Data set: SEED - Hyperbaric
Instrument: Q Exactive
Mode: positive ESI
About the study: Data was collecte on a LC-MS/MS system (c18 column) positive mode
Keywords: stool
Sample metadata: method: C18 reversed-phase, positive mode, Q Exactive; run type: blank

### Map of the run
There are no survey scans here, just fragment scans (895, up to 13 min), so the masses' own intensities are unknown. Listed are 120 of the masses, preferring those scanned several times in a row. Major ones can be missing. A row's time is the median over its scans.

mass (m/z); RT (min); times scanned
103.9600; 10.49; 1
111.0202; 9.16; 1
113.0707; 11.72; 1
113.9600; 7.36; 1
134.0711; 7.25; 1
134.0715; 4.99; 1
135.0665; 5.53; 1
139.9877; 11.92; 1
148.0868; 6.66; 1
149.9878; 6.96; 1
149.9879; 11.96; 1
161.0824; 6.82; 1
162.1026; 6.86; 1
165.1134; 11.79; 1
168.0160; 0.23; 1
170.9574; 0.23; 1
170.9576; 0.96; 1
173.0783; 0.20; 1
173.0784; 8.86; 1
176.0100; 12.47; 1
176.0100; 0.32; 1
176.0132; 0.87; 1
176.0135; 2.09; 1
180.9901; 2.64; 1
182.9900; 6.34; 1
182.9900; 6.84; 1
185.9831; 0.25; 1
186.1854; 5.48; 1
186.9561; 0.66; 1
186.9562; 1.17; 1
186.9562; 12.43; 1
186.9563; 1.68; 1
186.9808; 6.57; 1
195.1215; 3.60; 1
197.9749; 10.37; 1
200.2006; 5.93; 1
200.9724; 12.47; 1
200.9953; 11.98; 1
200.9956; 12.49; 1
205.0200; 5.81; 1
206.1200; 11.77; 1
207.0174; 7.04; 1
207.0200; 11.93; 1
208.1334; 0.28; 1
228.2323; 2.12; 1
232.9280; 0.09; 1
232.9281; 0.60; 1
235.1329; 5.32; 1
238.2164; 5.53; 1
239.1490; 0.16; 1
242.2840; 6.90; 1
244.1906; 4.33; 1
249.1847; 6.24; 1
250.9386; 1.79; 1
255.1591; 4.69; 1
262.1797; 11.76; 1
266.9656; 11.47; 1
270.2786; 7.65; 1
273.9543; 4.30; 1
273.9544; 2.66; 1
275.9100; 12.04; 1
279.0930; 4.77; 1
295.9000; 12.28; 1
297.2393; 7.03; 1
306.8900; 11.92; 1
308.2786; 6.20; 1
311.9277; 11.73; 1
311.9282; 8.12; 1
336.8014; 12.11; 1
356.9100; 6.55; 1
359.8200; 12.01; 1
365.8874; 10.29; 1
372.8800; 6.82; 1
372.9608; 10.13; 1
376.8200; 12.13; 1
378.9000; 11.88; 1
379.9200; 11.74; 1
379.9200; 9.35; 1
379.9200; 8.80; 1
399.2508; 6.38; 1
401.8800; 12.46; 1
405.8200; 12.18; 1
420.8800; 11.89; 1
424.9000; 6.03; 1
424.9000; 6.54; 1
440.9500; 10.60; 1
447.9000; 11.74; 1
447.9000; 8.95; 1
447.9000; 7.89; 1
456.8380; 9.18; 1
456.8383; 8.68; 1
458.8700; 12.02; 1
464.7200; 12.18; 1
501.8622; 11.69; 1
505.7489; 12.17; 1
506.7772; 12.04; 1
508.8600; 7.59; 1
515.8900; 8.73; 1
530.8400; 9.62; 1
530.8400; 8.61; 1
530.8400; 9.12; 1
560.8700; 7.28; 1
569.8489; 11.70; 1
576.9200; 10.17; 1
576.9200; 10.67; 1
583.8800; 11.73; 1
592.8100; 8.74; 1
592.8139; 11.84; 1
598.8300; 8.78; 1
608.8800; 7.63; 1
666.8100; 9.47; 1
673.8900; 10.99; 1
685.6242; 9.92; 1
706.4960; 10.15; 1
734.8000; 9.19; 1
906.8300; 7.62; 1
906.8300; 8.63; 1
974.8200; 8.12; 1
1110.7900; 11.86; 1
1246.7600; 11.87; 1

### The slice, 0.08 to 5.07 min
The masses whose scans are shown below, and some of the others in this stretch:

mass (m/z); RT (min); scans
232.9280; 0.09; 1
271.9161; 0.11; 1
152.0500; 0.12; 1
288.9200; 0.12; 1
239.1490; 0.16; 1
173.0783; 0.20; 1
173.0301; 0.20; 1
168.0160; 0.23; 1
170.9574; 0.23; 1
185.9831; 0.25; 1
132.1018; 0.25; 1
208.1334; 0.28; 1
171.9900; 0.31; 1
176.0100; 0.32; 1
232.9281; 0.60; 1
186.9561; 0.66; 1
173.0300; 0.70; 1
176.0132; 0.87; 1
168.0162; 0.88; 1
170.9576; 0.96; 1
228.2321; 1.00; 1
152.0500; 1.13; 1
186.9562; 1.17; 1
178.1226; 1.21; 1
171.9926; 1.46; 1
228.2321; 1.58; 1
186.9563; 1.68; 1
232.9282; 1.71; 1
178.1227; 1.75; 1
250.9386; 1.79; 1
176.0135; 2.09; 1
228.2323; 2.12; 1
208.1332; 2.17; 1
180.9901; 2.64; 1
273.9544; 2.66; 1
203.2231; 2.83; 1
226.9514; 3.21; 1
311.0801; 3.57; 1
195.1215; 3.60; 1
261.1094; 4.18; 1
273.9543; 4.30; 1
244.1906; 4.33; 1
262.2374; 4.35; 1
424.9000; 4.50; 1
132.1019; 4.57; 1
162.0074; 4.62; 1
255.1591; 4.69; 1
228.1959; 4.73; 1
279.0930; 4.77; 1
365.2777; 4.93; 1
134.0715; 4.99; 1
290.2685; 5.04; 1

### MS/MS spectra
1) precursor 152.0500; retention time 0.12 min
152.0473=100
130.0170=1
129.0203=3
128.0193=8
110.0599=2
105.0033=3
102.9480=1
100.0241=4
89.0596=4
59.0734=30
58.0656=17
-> No confident formula. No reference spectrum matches.

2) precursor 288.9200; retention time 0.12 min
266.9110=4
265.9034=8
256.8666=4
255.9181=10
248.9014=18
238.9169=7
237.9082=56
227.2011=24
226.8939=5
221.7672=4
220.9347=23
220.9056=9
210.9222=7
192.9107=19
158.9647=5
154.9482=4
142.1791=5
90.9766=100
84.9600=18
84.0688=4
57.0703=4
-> Likely inorganic or metal-containing ion. (p = 0.80)

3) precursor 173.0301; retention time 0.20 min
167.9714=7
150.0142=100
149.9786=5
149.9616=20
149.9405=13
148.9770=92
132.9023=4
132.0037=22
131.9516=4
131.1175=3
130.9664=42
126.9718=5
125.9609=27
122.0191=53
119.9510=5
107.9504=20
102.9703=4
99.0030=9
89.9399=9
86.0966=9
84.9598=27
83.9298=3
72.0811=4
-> Likely inorganic or metal-containing ion. (p = 0.80)

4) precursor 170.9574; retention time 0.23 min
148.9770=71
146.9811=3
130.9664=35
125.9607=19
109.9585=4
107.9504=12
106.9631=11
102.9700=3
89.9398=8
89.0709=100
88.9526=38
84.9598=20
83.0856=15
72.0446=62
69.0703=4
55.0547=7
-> No confident formula. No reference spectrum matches.

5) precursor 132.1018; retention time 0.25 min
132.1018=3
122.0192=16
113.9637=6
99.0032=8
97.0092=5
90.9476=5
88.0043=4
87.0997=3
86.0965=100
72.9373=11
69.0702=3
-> Ion C6H14NO2+, likely [M+H]+ of C6H13NO2; structure open. (p = 0.98).
Fragment ions: m/z 86.0965 C5H12N+ loss of CH2O2 | m/z 132.1018 precursor
Possible structures for C6H13NO2 [M+H]+ (probability): 29% Leucine, CC(C)CC(N)C(=O)O | 12% Isoleucine, CCC(C)C(N)C(=O)O | 5% Norleucine, CCCCC(N)C(=O)O | 54% none of these

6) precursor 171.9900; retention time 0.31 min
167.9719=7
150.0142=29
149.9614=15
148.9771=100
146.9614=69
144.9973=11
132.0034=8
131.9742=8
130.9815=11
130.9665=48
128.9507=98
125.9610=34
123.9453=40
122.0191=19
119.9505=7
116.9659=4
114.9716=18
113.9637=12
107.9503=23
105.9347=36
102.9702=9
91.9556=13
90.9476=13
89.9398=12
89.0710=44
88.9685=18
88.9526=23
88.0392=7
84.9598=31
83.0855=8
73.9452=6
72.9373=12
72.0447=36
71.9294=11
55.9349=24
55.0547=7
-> Likely inorganic or metal-containing ion. (p = 0.80)

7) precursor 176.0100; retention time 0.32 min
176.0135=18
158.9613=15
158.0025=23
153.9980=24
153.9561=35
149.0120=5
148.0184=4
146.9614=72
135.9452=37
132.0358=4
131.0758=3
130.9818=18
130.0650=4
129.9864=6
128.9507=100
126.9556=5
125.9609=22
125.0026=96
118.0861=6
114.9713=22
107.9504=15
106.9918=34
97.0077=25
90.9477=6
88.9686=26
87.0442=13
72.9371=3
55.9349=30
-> No confident formula. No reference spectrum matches.

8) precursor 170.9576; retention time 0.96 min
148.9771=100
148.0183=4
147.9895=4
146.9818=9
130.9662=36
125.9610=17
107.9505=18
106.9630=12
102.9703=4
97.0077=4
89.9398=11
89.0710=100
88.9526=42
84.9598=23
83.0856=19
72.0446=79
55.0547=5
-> No confident formula. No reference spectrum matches.

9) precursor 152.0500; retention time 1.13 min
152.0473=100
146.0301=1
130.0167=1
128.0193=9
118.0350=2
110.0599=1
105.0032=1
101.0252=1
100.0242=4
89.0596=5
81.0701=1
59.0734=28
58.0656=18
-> No confident formula. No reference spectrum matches.

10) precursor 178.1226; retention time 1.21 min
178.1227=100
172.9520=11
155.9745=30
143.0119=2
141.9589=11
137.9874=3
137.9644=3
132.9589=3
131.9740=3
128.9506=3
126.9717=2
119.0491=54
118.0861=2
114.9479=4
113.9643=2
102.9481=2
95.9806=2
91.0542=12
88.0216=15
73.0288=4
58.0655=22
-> The ion is C11H16NO+. (p = 1.00).
Fragment ions: m/z 58.0655 C3H8N+ loss of C8H8O | m/z 91.0542 C7H7+ loss of C4H9NO | m/z 119.0491 C8H7O+ loss of C3H9N | m/z 178.1227 precursor
Possible structures for C11H16NO [M]+ (probability): 23% trimethyl(phenacyl)azanium, C[N+](C)(C)CC(=O)c1ccccc1 | 18% (3-formylphenyl)methyl-trimethylazanium, C[N+](C)(C)Cc1cccc(C=O)c1 | 17% (2-formylphenyl)methyl-trimethylazanium, C[N+](C)(C)Cc1ccccc1C=O | 4% (4-formylphenyl)methyl-trimethylazanium, C[N+](C)(C)Cc1ccc(C=O)cc1 | 38% none of these

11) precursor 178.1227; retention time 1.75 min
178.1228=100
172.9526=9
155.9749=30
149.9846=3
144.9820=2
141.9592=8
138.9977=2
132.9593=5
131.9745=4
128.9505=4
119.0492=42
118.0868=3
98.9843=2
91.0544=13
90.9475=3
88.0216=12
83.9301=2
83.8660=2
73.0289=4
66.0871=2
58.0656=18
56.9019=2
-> The ion is C11H16NO+. (p = 1.00).
Fragment ions: m/z 58.0656 C3H8N+ loss of C8H8O | m/z 91.0544 C7H7+ loss of C4H9NO | m/z 119.0492 C8H7O+ loss of C3H9N | m/z 178.1228 precursor
Possible structures for C11H16NO [M]+ (probability): 23% trimethyl(phenacyl)azanium, C[N+](C)(C)CC(=O)c1ccccc1 | 18% (3-formylphenyl)methyl-trimethylazanium, C[N+](C)(C)Cc1cccc(C=O)c1 | 17% (2-formylphenyl)methyl-trimethylazanium, C[N+](C)(C)Cc1ccccc1C=O | 4% (4-formylphenyl)methyl-trimethylazanium, C[N+](C)(C)Cc1ccc(C=O)cc1 | 38% none of these

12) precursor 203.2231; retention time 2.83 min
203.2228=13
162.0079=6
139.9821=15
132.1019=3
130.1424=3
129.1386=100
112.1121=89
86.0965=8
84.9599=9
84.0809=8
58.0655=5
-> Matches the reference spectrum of Spermine. Formula C10H26N4, ion [M+H]+, structure NCCCNCCCCNCCCN.
Fragment ions: m/z 58.0655 C3H8N+ loss of C7H19N3 | m/z 84.0809 C5H10N+ | m/z 129.1386 C7H17N2+ loss of C3H10N2 | m/z 203.2228 precursor

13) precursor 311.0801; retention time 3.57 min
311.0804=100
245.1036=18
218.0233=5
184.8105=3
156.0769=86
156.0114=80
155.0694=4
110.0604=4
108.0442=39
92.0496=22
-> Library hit: Sulfadimethoxine; C12H14N4O4S; [M+H]+; COc1cc(NS(=O)(=O)c2ccc(N)cc2)nc(OC)n1. Ambiguous: Sulfadoxine (COc1ncnc(NS(=O)(=O)c2ccc(N)cc2)c1OC) fits too.
Fragment ions: m/z 92.0496 C6H6N+ | m/z 108.0442 C6H6NO+ | m/z 110.0604 C6H8NO+ | m/z 156.0114 C6H6NO2S+ loss of C6H9N3O2 | m/z 156.0769 C6H10N3O2+ loss of C6H5NO2S | m/z 218.0233 C6H8N3O4S+ loss of C6H7N | m/z 245.1036 C12H13N4O2+ loss of H2O2S | m/z 311.0804 precursor

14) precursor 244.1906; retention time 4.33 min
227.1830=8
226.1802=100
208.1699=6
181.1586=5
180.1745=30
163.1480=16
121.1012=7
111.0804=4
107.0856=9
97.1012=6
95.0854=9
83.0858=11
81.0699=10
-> Ion C13H26NO3+, likely [M+H]+ of C13H25NO3; structure open. (p = 0.98).
Fragment ions: m/z 81.0699 C6H9+ loss of C7H17NO3 | m/z 83.0858 C6H11+ loss of C7H15NO3 | m/z 95.0854 C7H11+ loss of C6H15NO3 | m/z 97.1012 C7H13+ loss of C6H13NO3 | m/z 107.0856 C8H11+ | m/z 111.0804 C7H11O+ loss of C6H15NO2 | m/z 121.1012 C9H13+ | m/z 163.1480 C12H19+ | m/z 180.1745 C12H22N+ loss of CH2O2 + H2O | m/z 181.1586 C12H21O+ loss of CH5NO2 | m/z 208.1699 C13H22NO+ loss of 2 H2O | m/z 226.1802 C13H24NO2+ loss of H2O
Possible structures for C13H25NO3 [M+H]+ (probability): 21% 13-amino-13-oxotridecanoic acid, NC(=O)CCCCCCCCCCCC(=O)O (in silico) | 79% none of these

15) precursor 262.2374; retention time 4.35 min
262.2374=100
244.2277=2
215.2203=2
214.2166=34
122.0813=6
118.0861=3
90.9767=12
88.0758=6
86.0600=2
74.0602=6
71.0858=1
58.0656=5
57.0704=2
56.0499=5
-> The ion is C14H32NO3+. (p = 0.94). Class: Organonitrogen compounds.
Fragment ions: m/z 56.0499 C3H6N+ | m/z 57.0704 C4H9+ | m/z 58.0656 C3H8N+ | m/z 74.0602 C3H8NO+ loss of C11H24O2 | m/z 86.0600 C4H8NO+ | m/z 88.0758 C4H10NO+ loss of C10H22O2 | m/z 118.0861 C5H12NO2+ loss of C9H20O | m/z 122.0813 C4H12NO3+ loss of C10H20 | m/z 214.2166 C13H28NO+ loss of CH4O2 | m/z 244.2277 C14H30NO2+ loss of H2O | m/z 262.2374 precursor
Possible structures for C14H32NO3 [M]+ (probability): 15% CCCCCCCCCC[N+](O)(CCO)CCO (in silico) | 85% none of these

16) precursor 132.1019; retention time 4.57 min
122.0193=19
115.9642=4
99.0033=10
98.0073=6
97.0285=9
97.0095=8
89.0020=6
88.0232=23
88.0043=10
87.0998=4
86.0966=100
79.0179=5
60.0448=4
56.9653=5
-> Ion C6H14NO2+, likely [M+H]+ of C6H13NO2; structure open. (p = 0.98). Class: Carboxylic acids and derivatives.
Fragment ions: m/z 60.0448 C2H6NO+ loss of C4H8O | m/z 86.0966 C5H12N+ loss of CH2O2
Possible structures for C6H13NO2 [M+H]+ (probability): 50% Leucine, CC(C)CC(N)C(=O)O | 8% Isoleucine, CCC(C)C(N)C(=O)O | 3% Norleucine, CCCCC(N)C(=O)O | 39% none of these

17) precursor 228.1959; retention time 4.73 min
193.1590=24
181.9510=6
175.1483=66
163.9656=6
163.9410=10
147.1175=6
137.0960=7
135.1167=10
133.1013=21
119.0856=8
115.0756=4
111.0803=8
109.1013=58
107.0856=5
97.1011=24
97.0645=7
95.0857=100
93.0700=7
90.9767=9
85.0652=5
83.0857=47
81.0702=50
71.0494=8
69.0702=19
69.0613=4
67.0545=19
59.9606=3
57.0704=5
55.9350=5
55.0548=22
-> The ion is C13H26NO2+. (p = 1.00).
Fragment ions: m/z 55.0548 C4H7+ loss of C9H19NO2 | m/z 57.0704 C4H9+ loss of C9H17NO2 | m/z 67.0545 C5H7+ loss of C8H19NO2 | m/z 69.0702 C5H9+ loss of C8H17NO2 | m/z 71.0494 C4H7O+ loss of C9H19NO | m/z 81.0702 C6H9+ loss of C7H17NO2 | m/z 83.0857 C6H11+ loss of C7H15NO2 | m/z 85.0652 C5H9O+ loss of C8H17NO | m/z 93.0700 C7H9+ | m/z 95.0857 C7H11+ loss of C6H15NO2 | m/z 97.0645 C6H9O+ loss of C7H17NO | m/z 97.1011 C7H13+ loss of C6H13NO2 | m/z 107.0856 C8H11+ | m/z 109.1013 C8H13+ loss of C5H13NO2 | m/z 111.0803 C7H11O+ loss of C6H15NO | m/z 115.0756 C6H11O2+ loss of C7H15N | m/z 119.0856 C9H11+ | m/z 133.1013 C10H13+ | m/z 135.1167 C10H15+ | m/z 147.1175 C11H15+ | m/z 175.1483 C13H19+ loss of 2 H2O + NH3 | m/z 193.1590 C13H21O+ loss of H2O + NH3

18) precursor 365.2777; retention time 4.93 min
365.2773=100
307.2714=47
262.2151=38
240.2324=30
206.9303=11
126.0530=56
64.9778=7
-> [M+Na]+ of C19H38N2O3: Lauramidopropyl betaine, CCCCCCCCCCCC(=O)NCCC[N+](C)(C)CC(=O)[O-], or an isomer much like it. (p = 0.94).
Fragment ions: m/z 126.0530 C4H9NNaO2+ | m/z 240.2324 C15H30NO+ loss of C4H8NNaO2 | m/z 262.2151 C15H29NNaO+ loss of C4H9NO2 | m/z 307.2714 C17H36N2NaO+ loss of C2H2O2 | m/z 365.2773 precursor

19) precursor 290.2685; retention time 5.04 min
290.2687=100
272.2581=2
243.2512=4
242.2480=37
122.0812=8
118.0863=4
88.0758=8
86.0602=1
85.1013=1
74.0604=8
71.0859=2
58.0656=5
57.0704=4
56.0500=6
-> The ion is C16H36NO3+. (p = 0.99).
Fragment ions: m/z 56.0500 C3H6N+ | m/z 57.0704 C4H9+ | m/z 58.0656 C3H8N+ | m/z 71.0859 C5H11+ | m/z 74.0604 C3H8NO+ | m/z 88.0758 C4H10NO+ | m/z 118.0863 C5H12NO2+ loss of C11H24O | m/z 122.0812 C4H12NO3+ loss of C12H24 | m/z 242.2480 C15H32NO+ loss of CH4O2 | m/z 272.2581 C16H34NO2+ loss of H2O | m/z 290.2687 precursor

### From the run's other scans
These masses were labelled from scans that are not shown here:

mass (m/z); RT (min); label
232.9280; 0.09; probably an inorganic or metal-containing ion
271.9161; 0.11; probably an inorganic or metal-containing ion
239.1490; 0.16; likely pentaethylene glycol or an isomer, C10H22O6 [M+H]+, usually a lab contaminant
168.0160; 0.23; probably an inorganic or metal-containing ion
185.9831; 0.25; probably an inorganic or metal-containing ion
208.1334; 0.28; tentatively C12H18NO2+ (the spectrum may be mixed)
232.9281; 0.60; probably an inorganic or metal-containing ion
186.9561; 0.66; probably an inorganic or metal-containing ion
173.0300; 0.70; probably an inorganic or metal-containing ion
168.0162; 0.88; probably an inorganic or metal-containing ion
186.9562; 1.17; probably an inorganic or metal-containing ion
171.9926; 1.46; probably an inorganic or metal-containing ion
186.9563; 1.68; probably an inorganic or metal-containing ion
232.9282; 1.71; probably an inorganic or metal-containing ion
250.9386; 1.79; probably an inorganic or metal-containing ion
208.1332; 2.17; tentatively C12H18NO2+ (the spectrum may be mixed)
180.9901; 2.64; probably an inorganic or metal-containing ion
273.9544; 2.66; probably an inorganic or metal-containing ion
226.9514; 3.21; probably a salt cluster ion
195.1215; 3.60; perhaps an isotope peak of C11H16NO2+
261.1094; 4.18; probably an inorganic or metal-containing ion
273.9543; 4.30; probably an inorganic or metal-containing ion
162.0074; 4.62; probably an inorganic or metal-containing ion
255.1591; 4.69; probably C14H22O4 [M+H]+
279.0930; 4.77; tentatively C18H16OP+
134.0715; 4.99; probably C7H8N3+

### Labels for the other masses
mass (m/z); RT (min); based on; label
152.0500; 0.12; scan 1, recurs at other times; no label (perhaps background, or a peak's tail)
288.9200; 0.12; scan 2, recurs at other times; probably an inorganic or metal-containing ion (perhaps background, or a peak's tail)
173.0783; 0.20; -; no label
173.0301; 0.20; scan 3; probably an inorganic or metal-containing ion
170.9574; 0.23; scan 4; no label
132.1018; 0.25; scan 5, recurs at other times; probably C6H13NO2 [M+H]+ (perhaps background, or a peak's tail)
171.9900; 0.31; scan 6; probably an inorganic or metal-containing ion
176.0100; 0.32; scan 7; no label
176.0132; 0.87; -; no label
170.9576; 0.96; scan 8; no label
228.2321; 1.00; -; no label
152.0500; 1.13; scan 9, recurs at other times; no label (perhaps background, or a peak's tail)
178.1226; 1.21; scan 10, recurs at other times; C11H16NO+ (perhaps background, or a peak's tail)
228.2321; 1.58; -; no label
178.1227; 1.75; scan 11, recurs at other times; C11H16NO+ (perhaps background, or a peak's tail)
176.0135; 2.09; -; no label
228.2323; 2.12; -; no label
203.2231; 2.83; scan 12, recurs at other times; putatively Spermine, C10H26N4 [M+H]+ (perhaps background, or a peak's tail)
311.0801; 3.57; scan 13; putatively Sulfadimethoxine or an isomer, C12H14N4O4S [M+H]+, often an added standard
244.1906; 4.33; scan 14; probably C13H25NO3 [M+H]+
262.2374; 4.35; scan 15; C14H32NO3+
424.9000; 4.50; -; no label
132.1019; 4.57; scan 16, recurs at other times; probably C6H13NO2 [M+H]+ (perhaps background, or a peak's tail)
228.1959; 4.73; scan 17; C13H26NO2+
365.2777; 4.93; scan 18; Lauramidopropyl betaine or an isomer, C19H38N2O3 [M+Na]+, usually a lab contaminant
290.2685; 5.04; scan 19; C16H36NO3+